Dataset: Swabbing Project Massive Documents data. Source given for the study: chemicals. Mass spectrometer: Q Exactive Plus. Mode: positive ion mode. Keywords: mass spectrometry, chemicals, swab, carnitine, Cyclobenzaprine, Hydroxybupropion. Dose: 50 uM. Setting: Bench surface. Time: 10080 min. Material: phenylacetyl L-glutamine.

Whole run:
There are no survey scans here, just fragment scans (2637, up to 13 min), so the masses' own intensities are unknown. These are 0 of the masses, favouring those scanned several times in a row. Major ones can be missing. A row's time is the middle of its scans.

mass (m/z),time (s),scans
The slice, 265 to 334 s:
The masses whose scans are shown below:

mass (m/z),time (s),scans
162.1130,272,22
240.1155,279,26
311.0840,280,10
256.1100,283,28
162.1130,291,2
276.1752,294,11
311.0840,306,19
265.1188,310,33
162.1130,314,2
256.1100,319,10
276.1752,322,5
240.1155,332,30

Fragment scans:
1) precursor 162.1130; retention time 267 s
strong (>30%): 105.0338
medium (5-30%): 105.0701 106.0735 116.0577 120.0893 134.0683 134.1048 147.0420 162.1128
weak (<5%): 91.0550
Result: The ion is C7H16NO3+. This scan alone may not settle the call. Some main peaks are unassigned, so the spectrum may be mixed.

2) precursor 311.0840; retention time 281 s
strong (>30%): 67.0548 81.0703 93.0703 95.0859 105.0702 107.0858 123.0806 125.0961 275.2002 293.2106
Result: Ion formula probably C12H15N4O4S+. This scan alone may not settle the call.

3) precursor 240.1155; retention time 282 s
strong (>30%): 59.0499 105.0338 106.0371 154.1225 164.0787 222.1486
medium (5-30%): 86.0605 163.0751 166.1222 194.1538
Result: Fragments with one fitting formula: 86.0605 C4H8NO+, 59.0499 C3H7O+.

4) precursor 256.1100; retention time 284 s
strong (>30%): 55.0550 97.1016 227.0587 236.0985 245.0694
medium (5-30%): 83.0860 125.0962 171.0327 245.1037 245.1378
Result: Ion formula probably C13H19ClNO2+. This scan alone may not settle the call. Some main peaks are unassigned, so the spectrum may be mixed.

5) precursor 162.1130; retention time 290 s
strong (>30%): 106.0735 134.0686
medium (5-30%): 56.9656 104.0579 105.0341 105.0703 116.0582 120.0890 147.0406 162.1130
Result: The ion is C7H16NO3+. This scan alone may not settle the call. Some main peaks are unassigned, so the spectrum may be mixed.

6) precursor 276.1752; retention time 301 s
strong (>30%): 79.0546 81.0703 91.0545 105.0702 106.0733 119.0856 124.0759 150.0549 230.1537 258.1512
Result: Ion formula probably C20H22N+. This scan alone may not settle the call.

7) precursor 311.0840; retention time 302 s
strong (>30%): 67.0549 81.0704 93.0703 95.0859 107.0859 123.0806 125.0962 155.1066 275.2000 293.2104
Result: Ion formula probably C12H15N4O4S+. This scan alone may not settle the call.

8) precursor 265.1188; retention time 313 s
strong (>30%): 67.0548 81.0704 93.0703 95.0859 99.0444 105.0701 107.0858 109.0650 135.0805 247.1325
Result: [M+H]+ of C13H16N2O4, probably Phenylacetylglutamine, NC(=O)CCC(NC(=O)Cc1ccccc1)C(=O)O. Likely class: Carboxylic acids and derivatives. This scan alone may not settle the call.
Ranked candidates for C13H16N2O4 [M+H]+: 75% Phenylacetylglutamine, NC(=O)CCC(NC(=O)Cc1ccccc1)C(=O)O; 25% something else

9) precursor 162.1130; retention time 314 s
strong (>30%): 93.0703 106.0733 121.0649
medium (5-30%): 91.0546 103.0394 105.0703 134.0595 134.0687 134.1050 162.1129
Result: Losses from the precursor: C3H9N to 103.0394. Peaks explained: 103.0394 C4H7O3+, 91.0546 C7H7+. The ion is C7H16NO3+.

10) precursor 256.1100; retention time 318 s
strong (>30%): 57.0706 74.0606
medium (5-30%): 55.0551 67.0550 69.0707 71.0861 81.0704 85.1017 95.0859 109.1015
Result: Ion formula probably C13H19ClNO2+. This scan alone may not settle the call.

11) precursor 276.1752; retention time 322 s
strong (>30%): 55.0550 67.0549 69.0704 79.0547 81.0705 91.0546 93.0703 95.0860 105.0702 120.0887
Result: Ion formula probably C20H22N+. This scan alone may not settle the call.

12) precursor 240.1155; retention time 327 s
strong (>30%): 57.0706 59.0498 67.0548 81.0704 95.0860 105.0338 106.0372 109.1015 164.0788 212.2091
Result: Ion formula probably C13H19ClNO+. Likely class: Benzene and substituted derivatives. This scan alone may not settle the call.

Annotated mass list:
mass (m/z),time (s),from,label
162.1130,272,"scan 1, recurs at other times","probably C7H16NO3+ (the spectrum may be mixed) (perhaps background, or a peak's tail)"
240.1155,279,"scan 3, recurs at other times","no label (perhaps background, or a peak's tail)"
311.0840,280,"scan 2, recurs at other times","tentatively C12H15N4O4S+ (perhaps background, or a peak's tail)"
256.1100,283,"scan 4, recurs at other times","tentatively C13H19ClNO2+ (the spectrum may be mixed) (perhaps background, or a peak's tail)"
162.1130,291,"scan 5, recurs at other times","probably C7H16NO3+ (the spectrum may be mixed) (perhaps background, or a peak's tail)"
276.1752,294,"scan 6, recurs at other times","tentatively C20H22N+ (perhaps background, or a peak's tail)"
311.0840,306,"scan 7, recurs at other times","tentatively C12H15N4O4S+ (perhaps background, or a peak's tail)"
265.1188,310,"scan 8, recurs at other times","likely Phenylacetylglutamine, C13H16N2O4 [M+H]+ (perhaps background, or a peak's tail)"
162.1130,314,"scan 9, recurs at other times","probably C7H16NO3+ (perhaps background, or a peak's tail)"
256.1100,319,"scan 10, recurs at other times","tentatively C13H19ClNO2+ (perhaps background, or a peak's tail)"
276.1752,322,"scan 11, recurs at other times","tentatively C20H22N+ (perhaps background, or a peak's tail)"
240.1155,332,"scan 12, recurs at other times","tentatively C13H19ClNO+ (perhaps background, or a peak's tail)"